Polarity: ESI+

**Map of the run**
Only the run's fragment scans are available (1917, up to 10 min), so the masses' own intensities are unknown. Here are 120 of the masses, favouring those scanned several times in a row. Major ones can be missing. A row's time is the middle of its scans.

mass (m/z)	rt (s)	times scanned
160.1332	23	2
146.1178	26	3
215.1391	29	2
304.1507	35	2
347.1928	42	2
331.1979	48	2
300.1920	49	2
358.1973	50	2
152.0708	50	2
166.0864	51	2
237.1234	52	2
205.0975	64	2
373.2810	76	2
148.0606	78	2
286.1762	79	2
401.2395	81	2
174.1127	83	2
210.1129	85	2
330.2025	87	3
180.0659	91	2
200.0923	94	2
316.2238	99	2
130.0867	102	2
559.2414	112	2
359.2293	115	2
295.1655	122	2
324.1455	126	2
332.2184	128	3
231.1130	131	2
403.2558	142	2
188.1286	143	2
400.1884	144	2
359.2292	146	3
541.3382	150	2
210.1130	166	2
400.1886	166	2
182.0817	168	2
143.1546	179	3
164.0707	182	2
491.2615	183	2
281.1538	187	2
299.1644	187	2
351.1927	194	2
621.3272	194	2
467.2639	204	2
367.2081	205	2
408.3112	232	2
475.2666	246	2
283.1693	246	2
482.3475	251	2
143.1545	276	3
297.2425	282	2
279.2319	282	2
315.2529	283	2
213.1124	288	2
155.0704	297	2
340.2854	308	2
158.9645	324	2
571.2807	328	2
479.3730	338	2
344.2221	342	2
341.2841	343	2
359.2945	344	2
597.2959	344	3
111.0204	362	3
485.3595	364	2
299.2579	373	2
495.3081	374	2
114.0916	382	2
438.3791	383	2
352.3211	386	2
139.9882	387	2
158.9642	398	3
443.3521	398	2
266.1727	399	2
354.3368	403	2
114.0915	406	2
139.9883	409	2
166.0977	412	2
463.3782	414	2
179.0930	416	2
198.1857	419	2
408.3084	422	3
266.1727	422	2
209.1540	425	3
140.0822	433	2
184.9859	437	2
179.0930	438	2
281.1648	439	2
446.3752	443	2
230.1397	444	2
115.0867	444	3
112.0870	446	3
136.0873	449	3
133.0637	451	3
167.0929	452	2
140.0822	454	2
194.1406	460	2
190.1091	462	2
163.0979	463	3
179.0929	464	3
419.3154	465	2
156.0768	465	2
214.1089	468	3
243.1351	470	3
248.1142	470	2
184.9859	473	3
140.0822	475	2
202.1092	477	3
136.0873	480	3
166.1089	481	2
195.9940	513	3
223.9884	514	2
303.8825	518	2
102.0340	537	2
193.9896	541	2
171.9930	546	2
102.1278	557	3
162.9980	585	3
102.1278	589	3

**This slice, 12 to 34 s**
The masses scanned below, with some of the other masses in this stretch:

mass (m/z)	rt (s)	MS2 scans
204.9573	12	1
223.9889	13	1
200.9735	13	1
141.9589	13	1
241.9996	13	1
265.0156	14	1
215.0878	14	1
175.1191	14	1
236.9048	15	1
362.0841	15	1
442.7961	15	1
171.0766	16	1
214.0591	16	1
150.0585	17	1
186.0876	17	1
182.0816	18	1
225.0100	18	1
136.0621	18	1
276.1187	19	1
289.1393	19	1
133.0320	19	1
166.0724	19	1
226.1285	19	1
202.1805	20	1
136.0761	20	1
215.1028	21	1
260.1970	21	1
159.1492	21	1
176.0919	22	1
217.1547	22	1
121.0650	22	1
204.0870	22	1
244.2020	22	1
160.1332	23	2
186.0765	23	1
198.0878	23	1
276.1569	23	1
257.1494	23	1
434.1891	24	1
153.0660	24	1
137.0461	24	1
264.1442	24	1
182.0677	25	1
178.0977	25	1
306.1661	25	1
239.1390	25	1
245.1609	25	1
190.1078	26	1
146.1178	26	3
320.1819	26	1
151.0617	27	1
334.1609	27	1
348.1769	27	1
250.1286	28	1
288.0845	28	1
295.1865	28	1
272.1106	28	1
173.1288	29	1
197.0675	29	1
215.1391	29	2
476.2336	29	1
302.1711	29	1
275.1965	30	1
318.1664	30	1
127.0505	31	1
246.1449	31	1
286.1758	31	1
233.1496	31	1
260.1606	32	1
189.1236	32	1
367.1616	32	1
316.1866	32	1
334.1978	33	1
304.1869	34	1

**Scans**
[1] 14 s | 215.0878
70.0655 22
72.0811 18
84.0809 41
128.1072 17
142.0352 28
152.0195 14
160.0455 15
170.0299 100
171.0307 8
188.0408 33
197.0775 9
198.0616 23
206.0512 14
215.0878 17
Neutral losses: NH3 to 198.0616, C2H7N to 170.0299.

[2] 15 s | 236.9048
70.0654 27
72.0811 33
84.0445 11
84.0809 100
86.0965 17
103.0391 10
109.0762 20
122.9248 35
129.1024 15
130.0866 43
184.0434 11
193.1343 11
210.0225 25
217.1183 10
No confident match or formula.

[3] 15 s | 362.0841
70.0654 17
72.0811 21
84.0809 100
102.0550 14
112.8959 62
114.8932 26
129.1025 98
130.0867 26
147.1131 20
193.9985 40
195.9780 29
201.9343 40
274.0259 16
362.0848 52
Fragments with one fitting formula: 147.1131 C6H15N2O2+, 130.0867 C6H12NO2+, 129.1025 C6H13N2O+, 102.0550 C4H8NO2+, 84.0809 C5H10N+, 72.0811 C4H10N+, 70.0654 C4H8N+.

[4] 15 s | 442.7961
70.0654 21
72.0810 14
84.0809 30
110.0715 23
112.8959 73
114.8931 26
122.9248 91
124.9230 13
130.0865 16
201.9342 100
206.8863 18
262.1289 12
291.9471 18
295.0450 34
Fragments with one fitting formula: 130.0865 C6H12NO2+, 110.0715 C5H8N3+, 84.0809 C5H10N+, 72.0810 C4H10N+, 70.0654 C4H8N+.

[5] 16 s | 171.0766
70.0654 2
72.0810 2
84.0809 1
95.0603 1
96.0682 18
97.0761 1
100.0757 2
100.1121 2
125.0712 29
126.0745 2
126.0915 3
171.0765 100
[M+H]+ of C7H10N2O3; best candidate, uncertain: 1-methyl-5-imidazolelactic acid, Cn1cncc1CC(O)C(=O)O. Class: Azoles.
Annotated peaks:
- 70.0654 C4H8N+
- 72.0810 C4H10N+ (C3HNO3 lost)
- 84.0809 C5H10N+ (C2HNO3 lost)
- 95.0603 C5H7N2+ (C2H4O3 lost)
- 97.0761 C5H9N2+ (C2H2O3 lost)
- 100.0757 C5H10NO+ (C2HNO2 lost)
- 125.0712 C6H9N2O+ (CH2O2 lost)
- 171.0765 C7H11N2O3+ (precursor)
Possible structures for C7H10N2O3 [M+H]+ (probability):
- 1-methyl-5-imidazolelactic acid, Cn1cncc1CC(O)C(=O)O, p=64%
- other, p=36%

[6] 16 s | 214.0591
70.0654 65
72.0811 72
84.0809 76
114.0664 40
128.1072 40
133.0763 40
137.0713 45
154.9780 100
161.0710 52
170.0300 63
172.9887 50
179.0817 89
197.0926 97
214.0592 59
Best ion formula, uncertain: C6H13KN3O3+. This scan alone may not settle the call. Much of the strong signal is not assigned to this ion.

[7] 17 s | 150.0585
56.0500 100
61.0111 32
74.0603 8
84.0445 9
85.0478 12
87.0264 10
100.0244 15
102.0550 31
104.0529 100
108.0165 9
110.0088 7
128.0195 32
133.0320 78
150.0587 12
Putatively Methionine (C5H11NO2S, [M+H]+): S(C)CCC(N)C(=O)O. Belongs to Organic acids and derivatives > Carboxylic acids and derivatives.
Annotated peaks:
- 56.0500 C3H6N+ (C2H6O2S lost)
- 61.0111 C2H5S+ (C3H7NO2 lost)
- 74.0603 C3H8NO+ (C2H4OS lost)
- 84.0445 C4H6NO+
- 87.0264 C4H7S+ (CH5NO2 lost)
- 102.0550 C4H8NO2+ (CH4S lost)
- 104.0529 C4H10NS+ (CH2O2 lost)
- 133.0320 C5H9O2S+ (NH3 lost)
- 150.0587 C5H12NO2S+ (precursor)

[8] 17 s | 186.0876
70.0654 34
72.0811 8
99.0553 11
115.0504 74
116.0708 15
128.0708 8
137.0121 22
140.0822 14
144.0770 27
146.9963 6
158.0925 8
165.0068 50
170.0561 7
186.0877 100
Best ion formula, uncertain: C7H12N3O3+.
Annotated peaks:
- 70.0654 C4H8N+
- 72.0811 C4H10N+
- 99.0553 C4H7N2O+ (C3H5NO2 lost)
- 115.0504 C4H7N2O2+ (C3H5NO lost)
- 116.0708 C5H10NO2+ (C2H2N2O lost)
- 128.0708 C6H10NO2+ (CH2N2O lost)
- 140.0822 C6H10N3O+ (CH2O2 lost)
- 144.0770 C5H10N3O2+ (C2H2O lost)
- 158.0925 C6H12N3O2+ (CO lost)
- 170.0561 C6H8N3O3+ (CH4 lost)
- 186.0877 C7H12N3O3+ (precursor)

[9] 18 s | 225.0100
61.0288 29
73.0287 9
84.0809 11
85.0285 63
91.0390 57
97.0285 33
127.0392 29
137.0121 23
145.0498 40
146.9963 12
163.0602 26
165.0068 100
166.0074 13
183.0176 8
No confident match or formula.

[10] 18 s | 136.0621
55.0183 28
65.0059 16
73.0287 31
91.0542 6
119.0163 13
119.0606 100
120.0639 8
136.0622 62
Best ion formula, uncertain: C5H6N5+. This scan alone may not settle the call. Much of the strong signal is not assigned to this ion.

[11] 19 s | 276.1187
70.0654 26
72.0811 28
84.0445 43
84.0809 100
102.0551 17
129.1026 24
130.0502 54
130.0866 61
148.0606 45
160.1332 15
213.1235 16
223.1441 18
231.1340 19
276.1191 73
Ion formula C10H18N3O6+; adduct and structure open. Class: Carboxylic acids and derivatives.
Annotated peaks:
- 70.0654 C4H8N+
- 72.0811 C4H10N+
- 84.0445 C4H6NO+
- 84.0809 C5H10N+
- 102.0551 C4H8NO2+
- 129.1026 C6H13N2O+
- 130.0502 C5H8NO3+
- 130.0866 C6H12NO2+
- 148.0606 C5H10NO4+
- 160.1332 C8H18NO2+
- 276.1191 C10H18N3O6+ (precursor)

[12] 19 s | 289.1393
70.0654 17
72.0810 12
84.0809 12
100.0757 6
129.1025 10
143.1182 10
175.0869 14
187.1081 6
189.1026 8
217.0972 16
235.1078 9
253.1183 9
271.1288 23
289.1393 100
C12H21N2O6+; most likely C12H20N2O6 as [M+H]+. No structure assigned. Class: Diazines.
Annotated peaks:
- 70.0654 C4H8N+
- 72.0810 C4H10N+
- 84.0809 C5H10N+
- 100.0757 C5H10NO+
- 129.1025 C6H13N2O+
- 143.1182 C7H15N2O+
- 175.0869 C10H11N2O+
- 187.1081 C8H15N2O3+
- 189.1026 C11H13N2O+
- 217.0972 C12H13N2O2+
- 235.1078 C12H15N2O3+ (3 H2O lost)
- 253.1183 C12H17N2O4+ (2 H2O lost)
- 271.1288 C12H19N2O5+ (H2O lost)
- 289.1393 C12H21N2O6+ (precursor)
Possible structures for C12H20N2O6 [M+H]+ (probability):
- 4-[6-(2,3,4-trihydroxybutyl)pyrazin-2-yl]butane-1,2,3-triol, OCC(O)C(O)Cc1cncc(CC(O)C(O)CO)n1, p=9%
- 4-[5-(2,3,4-trihydroxybutyl)pyrazin-2-yl]butane-1,2,3-triol, OCC(O)C(O)Cc1cnc(CC(O)C(O)CO)cn1 (in silico), p=8%
- 1-[5-(3,4-dihydroxybutyl)pyrazin-2-yl]butane-1,2,3,4-tetrol, OCC(O)CCc1cnc(C(O)C(O)C(O)CO)cn1, p=4%
- other, p=79%

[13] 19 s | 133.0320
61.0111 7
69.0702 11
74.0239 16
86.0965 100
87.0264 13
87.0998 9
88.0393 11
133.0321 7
Elutes with scan 7, and the two masses fit one molecule, C5H11NO2S, as [M+H]+ there and [M+H-NH3]+ here. Without that clue: Neutral losses: CH2O2 to 87.0264. Fragments with one fitting formula: 69.0702 C5H9+.

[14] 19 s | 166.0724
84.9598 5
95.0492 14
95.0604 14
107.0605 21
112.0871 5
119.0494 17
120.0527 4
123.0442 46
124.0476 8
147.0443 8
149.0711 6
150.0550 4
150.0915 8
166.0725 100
Best ion formula, uncertain: C6H8N5O+.

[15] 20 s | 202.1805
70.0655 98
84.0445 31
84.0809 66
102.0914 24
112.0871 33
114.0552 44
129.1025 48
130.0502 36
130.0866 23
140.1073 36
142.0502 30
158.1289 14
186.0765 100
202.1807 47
Best ion formula, uncertain: C11H24NO2+.

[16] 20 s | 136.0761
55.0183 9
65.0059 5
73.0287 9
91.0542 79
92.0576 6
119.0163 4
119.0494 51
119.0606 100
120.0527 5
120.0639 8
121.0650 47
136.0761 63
Ion formula C8H10NO+; adduct and structure open. May be an in-source fragment.

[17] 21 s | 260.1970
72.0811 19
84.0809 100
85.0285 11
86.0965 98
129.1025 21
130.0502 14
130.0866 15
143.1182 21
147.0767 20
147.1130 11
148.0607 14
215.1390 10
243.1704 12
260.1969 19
C12H26N3O3+; most likely C12H25N3O3 as [M+H]+. No structure assigned. Class: Carboxylic acids and derivatives.
Annotated peaks:
- 72.0811 C4H10N+
- 84.0809 C5H10N+
- 85.0285 C4H5O2+
- 86.0965 C5H12N+
- 129.1025 C6H13N2O+
- 130.0502 C5H8NO3+
- 130.0866 C6H12NO2+
- 143.1182 C7H15N2O+
- 147.0767 C5H11N2O3+
- 147.1130 C6H15N2O2+
- 215.1390 C10H19N2O3+ (C2H7N lost)
- 243.1704 C12H23N2O3+ (NH3 lost)
- 260.1969 C12H26N3O3+ (precursor)
Possible structures for C12H25N3O3 [M+H]+ (probability):
- isoleucyl-lysine, CCC(C)C(N)C(=O)NC(CCCCN)C(=O)O, p=17%
- leucyllysine, CC(C)CC(N)C(=O)NC(CCCCN)C(=O)O, p=10%
- H-Lys-Leu-OH, CC(C)CC(NC(=O)C(N)CCCCN)C(=O)O, p=4%
- Lysyl-Isoleucine, CCC(C)C(NC(=O)C(N)CCCCN)C(=O)O, p=4%
- other, p=65%

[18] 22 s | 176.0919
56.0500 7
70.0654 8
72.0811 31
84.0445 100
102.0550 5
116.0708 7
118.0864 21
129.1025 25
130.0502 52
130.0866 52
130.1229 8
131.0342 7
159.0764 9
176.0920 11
Likely Poly(gamma-ethyl L-glutamate), CCOC(=O)CCC(N)C(=O)O (C7H13NO4, [M+H]+). Class: Carboxylic acids and derivatives.
Annotated peaks:
- 56.0500 C3H6N+
- 70.0654 C4H8N+
- 72.0811 C4H10N+
- 84.0445 C4H6NO+ (C3H8O3 lost)
- 102.0550 C4H8NO2+ (C3H6O2 lost)
- 116.0708 C5H10NO2+ (C2H4O2 lost)
- 118.0864 C5H12NO2+ (C2H2O2 lost)
- 130.0502 C5H8NO3+ (C2H6O lost)
- 130.0866 C6H12NO2+ (CH2O2 lost)
- 131.0342 C5H7O4+ (C2H7N lost)
- 176.0920 C7H14NO4+ (precursor)
Possible structures for C7H13NO4 [M+H]+ (probability):
- Poly(gamma-ethyl L-glutamate), CCOC(=O)CCC(N)C(=O)O, p=73%
- other, p=27%

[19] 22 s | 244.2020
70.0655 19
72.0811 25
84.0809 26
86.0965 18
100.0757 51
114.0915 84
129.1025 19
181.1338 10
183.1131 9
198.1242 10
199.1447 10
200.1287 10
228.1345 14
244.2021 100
Ion formula C12H26N3O2+; adduct and structure open. Class: Carboxylic acids and derivatives.
Annotated peaks:
- 70.0655 C4H8N+
- 72.0811 C4H10N+
- 84.0809 C5H10N+
- 86.0965 C5H12N+
- 100.0757 C5H10NO+
- 114.0915 C6H12NO+
- 129.1025 C6H13N2O+
- 181.1338 C10H17N2O+
- 199.1447 C10H19N2O2+ (C2H7N lost)
- 244.2021 C12H26N3O2+ (precursor)

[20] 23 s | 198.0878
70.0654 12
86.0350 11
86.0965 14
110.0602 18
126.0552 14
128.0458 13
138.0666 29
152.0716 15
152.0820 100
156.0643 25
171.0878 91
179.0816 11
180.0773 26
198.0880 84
C8H12N3O3+; most likely C8H11N3O3 as [M+H]+. No structure assigned.
Annotated peaks:
- 70.0654 C4H8N+
- 86.0965 C5H12N+
- 110.0602 C6H8NO+ (C2H4N2O2 lost)
- 126.0552 C6H8NO2+ (C2H4N2O lost)
- 128.0458 C4H6N3O2+ (C4H6O lost)
- 138.0666 C6H8N3O+ (C2H4O2 lost)
- 152.0820 C7H10N3O+ (CH2O2 lost)
- 180.0773 C8H10N3O2+ (H2O lost)
- 198.0880 C8H12N3O3+ (precursor)
Possible structures for C8H11N3O3 [M+H]+ (probability):
- N-Acetylhistidine, CC(=O)NC(Cc1cnc[nH]1)C(=O)O, p=11%
- 3-(2-amino-4-methyl-6-oxo-1H-pyrimidin-5-yl)propanoic acid, Cc1nc(N)[nH]c(=O)c1CCC(=O)O, p=5%
- other, p=84%

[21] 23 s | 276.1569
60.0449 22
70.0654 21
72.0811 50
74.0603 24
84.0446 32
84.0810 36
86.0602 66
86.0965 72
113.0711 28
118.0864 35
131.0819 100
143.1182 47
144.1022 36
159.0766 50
Fragments with one fitting formula: 159.0766 C6H11N2O3+, 144.1022 C7H14NO2+, 143.1182 C7H15N2O+, 131.0819 C5H11N2O2+, 118.0864 C5H12NO2+, 113.0711 C5H9N2O+, 86.0965 C5H12N+, 86.0602 C4H8NO+, 84.0810 C5H10N+, 84.0446 C4H6NO+, 74.0603 C3H8NO+, 72.0811 C4H10N+, 70.0654 C4H8N+, 60.0449 C2H6NO+.

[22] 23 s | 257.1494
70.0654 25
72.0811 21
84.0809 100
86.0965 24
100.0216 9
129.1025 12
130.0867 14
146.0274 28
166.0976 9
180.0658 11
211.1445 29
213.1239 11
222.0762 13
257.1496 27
Best ion formula, uncertain: C12H21N2O4+. Class: Carboxylic acids and derivatives.
Annotated peaks:
- 70.0654 C4H8N+
- 72.0811 C4H10N+
- 84.0809 C5H10N+
- 86.0965 C5H12N+
- 129.1025 C6H13N2O+
- 130.0867 C6H12NO2+
- 180.0658 C9H10NO3+
- 211.1445 C11H19N2O2+ (CH2O2 lost)
- 213.1239 C10H17N2O3+ (C2H4O lost)
- 257.1496 C12H21N2O4+ (precursor)

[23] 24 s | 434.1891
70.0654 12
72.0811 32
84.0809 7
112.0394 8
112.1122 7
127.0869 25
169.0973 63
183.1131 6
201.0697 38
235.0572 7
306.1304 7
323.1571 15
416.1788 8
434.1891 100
C17H32N5O4S2+; most likely C17H31N5O4S2 as [M+H]+. No structure assigned. Class: Carboxylic acids and derivatives.
Annotated peaks:
- 70.0654 C4H8N+
- 72.0811 C4H10N+
- 84.0809 C5H10N+
- 112.0394 C5H6NO2+
- 112.1122 C7H14N+
- 127.0869 C6H11N2O+
- 169.0973 C8H13N2O2+
- 183.1131 C9H15N2O2+
- 306.1304 C12H24N3O2S2+
- 323.1571 C12H27N4O2S2+
- 416.1788 C17H30N5O3S2+ (H2O lost)
- 434.1891 C17H32N5O4S2+ (precursor)

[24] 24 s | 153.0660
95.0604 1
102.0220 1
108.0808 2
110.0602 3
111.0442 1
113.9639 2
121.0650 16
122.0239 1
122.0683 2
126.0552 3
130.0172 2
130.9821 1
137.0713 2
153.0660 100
Ion formula C7H9N2O2+; adduct and structure open.

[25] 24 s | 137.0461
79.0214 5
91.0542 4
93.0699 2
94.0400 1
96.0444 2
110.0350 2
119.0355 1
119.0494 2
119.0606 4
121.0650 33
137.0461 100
Ion formula C5H5N4O+; adduct and structure open.

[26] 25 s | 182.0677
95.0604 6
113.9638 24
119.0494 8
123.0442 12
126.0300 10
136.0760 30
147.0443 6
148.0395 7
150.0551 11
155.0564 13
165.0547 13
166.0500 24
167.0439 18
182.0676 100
Best ion formula, uncertain: C6H8N5O2+. This scan alone may not settle the call.

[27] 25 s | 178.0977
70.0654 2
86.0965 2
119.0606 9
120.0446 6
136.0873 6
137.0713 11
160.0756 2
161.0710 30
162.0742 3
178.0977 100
Ion formula C9H12N3O+; adduct and structure open.
Annotated peaks:
- 70.0654 C4H8N+
- 119.0606 C7H7N2+ (C2H5NO lost)
- 120.0446 C7H6NO+ (C2H6N2 lost)
- 136.0873 C7H10N3+ (C2H2O lost)
- 137.0713 C7H9N2O+ (C2H3N lost)
- 161.0710 C9H9N2O+ (NH3 lost)
- 178.0977 C9H12N3O+ (precursor)

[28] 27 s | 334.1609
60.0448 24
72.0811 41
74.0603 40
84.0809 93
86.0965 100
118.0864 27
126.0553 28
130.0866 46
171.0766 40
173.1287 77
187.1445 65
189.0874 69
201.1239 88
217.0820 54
C13H24N3O7+; most likely C13H23N3O7 as [M+H]+. No structure assigned.
Annotated peaks:
- 60.0448 C2H6NO+
- 72.0811 C4H10N+
- 74.0603 C3H8NO+
- 84.0809 C5H10N+
- 86.0965 C5H12N+
- 118.0864 C5H12NO2+
- 126.0553 C6H8NO2+
- 130.0866 C6H12NO2+
- 171.0766 C7H11N2O3+
- 173.1287 C8H17N2O2+
- 187.1445 C9H19N2O2+
- 189.0874 C7H13N2O4+
- 201.1239 C9H17N2O3+
- 217.0820 C8H13N2O5+

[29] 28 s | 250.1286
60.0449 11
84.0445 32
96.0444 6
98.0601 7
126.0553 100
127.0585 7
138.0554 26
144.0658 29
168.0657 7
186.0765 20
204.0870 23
Ion formula C10H20NO6+; adduct and structure open. Class: Organooxygen compounds.
Annotated peaks:
- 60.0449 C2H6NO+
- 84.0445 C4H6NO+
- 96.0444 C5H6NO+
- 98.0601 C5H8NO+
- 126.0553 C6H8NO2+
- 138.0554 C7H8NO2+
- 144.0658 C6H10NO3+
- 168.0657 C8H10NO3+
- 186.0765 C8H12NO4+
- 204.0870 C8H14NO5+ (C2H6O lost)

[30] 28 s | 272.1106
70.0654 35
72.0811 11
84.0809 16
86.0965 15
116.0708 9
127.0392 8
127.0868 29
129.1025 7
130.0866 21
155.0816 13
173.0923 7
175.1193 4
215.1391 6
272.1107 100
Ion formula C10H19NNaO6+; adduct and structure open. Another ion of the same compound would help confirm this.
Annotated peaks:
- 70.0654 C4H8N+
- 72.0811 C4H10N+
- 84.0809 C5H10N+
- 86.0965 C5H12N+
- 116.0708 C5H10NO2+
- 127.0392 C6H7O3+
- 130.0866 C6H12NO2+
- 272.1107 C10H19NNaO6+ (precursor)

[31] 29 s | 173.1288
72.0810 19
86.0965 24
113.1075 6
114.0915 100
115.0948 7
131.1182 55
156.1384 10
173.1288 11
Ion formula C8H17N2O2+; adduct and structure open. Class: Carboxylic acids and derivatives. May be an in-source fragment.
Annotated peaks:
- 72.0810 C4H10N+
- 86.0965 C5H12N+ (C3H5NO2 lost)
- 113.1075 C6H13N2+ (C2H4O2 lost)
- 114.0915 C6H12NO+ (C2H5NO lost)
- 131.1182 C6H15N2O+ (C2H2O lost)
- 173.1288 C8H17N2O2+ (precursor)

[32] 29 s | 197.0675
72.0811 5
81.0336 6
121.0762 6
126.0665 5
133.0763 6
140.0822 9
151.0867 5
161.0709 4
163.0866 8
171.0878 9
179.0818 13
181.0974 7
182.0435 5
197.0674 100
Fragments with one fitting formula: 133.0763 C8H9N2+, 126.0665 C5H8N3O+, 121.0762 C7H9N2+, 81.0336 C5H5O+, 72.0811 C4H10N+.

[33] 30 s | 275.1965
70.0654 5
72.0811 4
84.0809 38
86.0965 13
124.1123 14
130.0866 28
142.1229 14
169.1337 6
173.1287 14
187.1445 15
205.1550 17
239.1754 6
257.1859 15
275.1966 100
Level 3: related to the [M+H]+ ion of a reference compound, CC(=O)NC(CCCCNC(C)CO)C(=O)O, with +C2H4 (+28.0313 Da). Formula C13H26N2O4, [M+H]+. The formula is firmer than the structure.
Annotated peaks:
- 84.0809 C5H10N+
- 86.0965 C5H12N+
- 124.1123 C8H14N+
- 130.0866 C6H12NO2+
- 142.1229 C8H16NO+
- 169.1337 C9H17N2O+
- 187.1445 C9H19N2O2+ (C4H8O2 lost)
- 205.1550 C9H21N2O3+ (C4H6O lost)
- 239.1754 C13H23N2O2+ (2 H2O lost)
- 257.1859 C13H25N2O3+ (H2O lost)
- 275.1966 C13H27N2O4+ (precursor)

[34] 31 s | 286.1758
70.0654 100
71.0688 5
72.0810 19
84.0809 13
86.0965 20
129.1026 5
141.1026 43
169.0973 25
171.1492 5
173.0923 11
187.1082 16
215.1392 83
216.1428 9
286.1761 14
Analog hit: alanylprolyllysine | CC(N)C(=O)N1CCCC1C(=O)NC(CCCCN)C(=O)O | [M+H]+ | delta -29.0265 | -CH3N. So [M+H]+ of C13H23N3O4. The scaffold is a hypothesis.
Annotated peaks:
- 70.0654 C4H8N+
- 72.0810 C4H10N+
- 84.0809 C5H10N+
- 129.1026 C6H13N2O+
- 141.1026 C7H13N2O+
- 169.0973 C8H13N2O2+
- 187.1082 C8H15N2O3+ (C5H9NO lost)
- 215.1392 C10H19N2O3+ (C3H5NO lost)
- 286.1761 C13H24N3O4+ (precursor)

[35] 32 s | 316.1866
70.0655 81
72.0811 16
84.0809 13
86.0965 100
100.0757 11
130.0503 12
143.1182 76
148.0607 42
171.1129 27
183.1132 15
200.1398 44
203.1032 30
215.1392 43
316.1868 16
C14H26N3O5+; most likely C14H25N3O5 as [M+H]+. No structure assigned.
Annotated peaks:
- 70.0655 C4H8N+
- 72.0811 C4H10N+
- 84.0809 C5H10N+
- 86.0965 C5H12N+
- 100.0757 C5H10NO+
- 130.0503 C5H8NO3+
- 143.1182 C7H15N2O+
- 148.0607 C5H10NO4+
- 171.1129 C8H15N2O2+
- 183.1132 C9H15N2O2+
- 200.1398 C9H18N3O2+
- 203.1032 C8H15N2O4+
- 215.1392 C10H19N2O3+
- 316.1868 C14H26N3O5+ (precursor)

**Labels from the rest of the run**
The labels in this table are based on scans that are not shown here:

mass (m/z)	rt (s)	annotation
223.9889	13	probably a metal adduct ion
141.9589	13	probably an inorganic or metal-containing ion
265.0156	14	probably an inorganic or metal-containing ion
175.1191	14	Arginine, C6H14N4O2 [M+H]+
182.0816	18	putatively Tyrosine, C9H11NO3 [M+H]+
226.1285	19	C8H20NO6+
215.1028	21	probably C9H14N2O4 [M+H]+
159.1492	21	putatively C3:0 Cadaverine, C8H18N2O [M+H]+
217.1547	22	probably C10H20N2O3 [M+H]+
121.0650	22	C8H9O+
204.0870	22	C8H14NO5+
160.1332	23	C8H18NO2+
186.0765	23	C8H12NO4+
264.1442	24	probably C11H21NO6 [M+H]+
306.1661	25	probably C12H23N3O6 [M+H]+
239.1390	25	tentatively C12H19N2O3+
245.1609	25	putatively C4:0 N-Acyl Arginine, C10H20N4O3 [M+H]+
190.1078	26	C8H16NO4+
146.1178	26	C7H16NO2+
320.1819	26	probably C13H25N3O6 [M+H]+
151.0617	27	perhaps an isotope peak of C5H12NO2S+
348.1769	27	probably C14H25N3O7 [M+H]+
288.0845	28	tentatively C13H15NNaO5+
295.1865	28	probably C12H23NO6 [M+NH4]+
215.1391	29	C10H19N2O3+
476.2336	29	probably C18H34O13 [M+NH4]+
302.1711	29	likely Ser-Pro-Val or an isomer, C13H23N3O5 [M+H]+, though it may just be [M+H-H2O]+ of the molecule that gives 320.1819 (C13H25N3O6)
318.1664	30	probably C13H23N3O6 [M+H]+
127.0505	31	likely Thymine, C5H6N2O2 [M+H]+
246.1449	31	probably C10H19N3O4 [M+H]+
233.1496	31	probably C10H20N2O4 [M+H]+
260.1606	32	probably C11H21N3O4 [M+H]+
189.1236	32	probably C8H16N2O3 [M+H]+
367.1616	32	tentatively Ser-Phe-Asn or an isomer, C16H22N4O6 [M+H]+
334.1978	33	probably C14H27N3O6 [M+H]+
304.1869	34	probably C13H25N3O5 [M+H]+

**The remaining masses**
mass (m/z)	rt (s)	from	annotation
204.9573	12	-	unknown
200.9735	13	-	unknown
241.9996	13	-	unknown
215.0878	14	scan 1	unknown
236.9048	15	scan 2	unknown
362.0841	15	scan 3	unknown
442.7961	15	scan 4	unknown
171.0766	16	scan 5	tentatively 1-methyl-5-imidazolelactic acid, C7H10N2O3 [M+H]+
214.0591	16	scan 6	tentatively C6H13KN3O3+ (the spectrum may be mixed)
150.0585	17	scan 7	putatively Methionine, C5H11NO2S [M+H]+
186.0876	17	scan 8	tentatively C7H12N3O3+
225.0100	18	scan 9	unknown
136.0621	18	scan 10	tentatively C5H6N5+ (the spectrum may be mixed)
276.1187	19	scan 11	C10H18N3O6+
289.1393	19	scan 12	probably C12H20N2O6 [M+H]+
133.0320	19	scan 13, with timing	probably [M+H-NH3]+ of the molecule that gives 150.0585 (putatively Methionine)
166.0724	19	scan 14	tentatively C6H8N5O+
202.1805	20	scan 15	tentatively C11H24NO2+
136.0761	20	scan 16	probably C8H10NO+
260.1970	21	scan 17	probably C12H25N3O3 [M+H]+
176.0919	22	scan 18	likely Poly(gamma-ethyl L-glutamate), C7H13NO4 [M+H]+
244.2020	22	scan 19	C12H26N3O2+
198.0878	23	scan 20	probably C8H11N3O3 [M+H]+
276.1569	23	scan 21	unknown
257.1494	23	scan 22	tentatively C12H21N2O4+
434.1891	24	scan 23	probably C17H31N5O4S2 [M+H]+
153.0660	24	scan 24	probably C7H9N2O2+
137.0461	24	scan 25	probably C5H5N4O+
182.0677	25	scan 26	tentatively C6H8N5O2+
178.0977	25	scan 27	C9H12N3O+
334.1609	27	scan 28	probably C13H23N3O7 [M+H]+
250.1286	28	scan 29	C10H20NO6+
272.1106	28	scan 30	probably C10H19NNaO6+
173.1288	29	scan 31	C8H17N2O2+
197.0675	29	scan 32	unknown
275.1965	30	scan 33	probably C13H26N2O4 [M+H]+
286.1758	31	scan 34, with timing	probably [M+H-H2O]+ of the molecule that gives 304.1869 (C13H25N3O5)
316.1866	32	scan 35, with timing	probably [M+H-H2O]+ of the molecule that gives 334.1978 (C14H27N3O6)

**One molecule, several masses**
- At 17 s, 2 masses probably come from one molecule, putatively Methionine (C5H11NO2S): 150.0585 [M+H]+ and 133.0320 [M+H-NH3]+.
- At 33 s, 2 masses probably come from one molecule, C14H27N3O6: 334.1978 [M+H]+ and 316.1866 [M+H-H2O]+.
- At 34 s, 2 masses probably come from one molecule, C13H25N3O5: 304.1869 [M+H]+ and 286.1758 [M+H-H2O]+.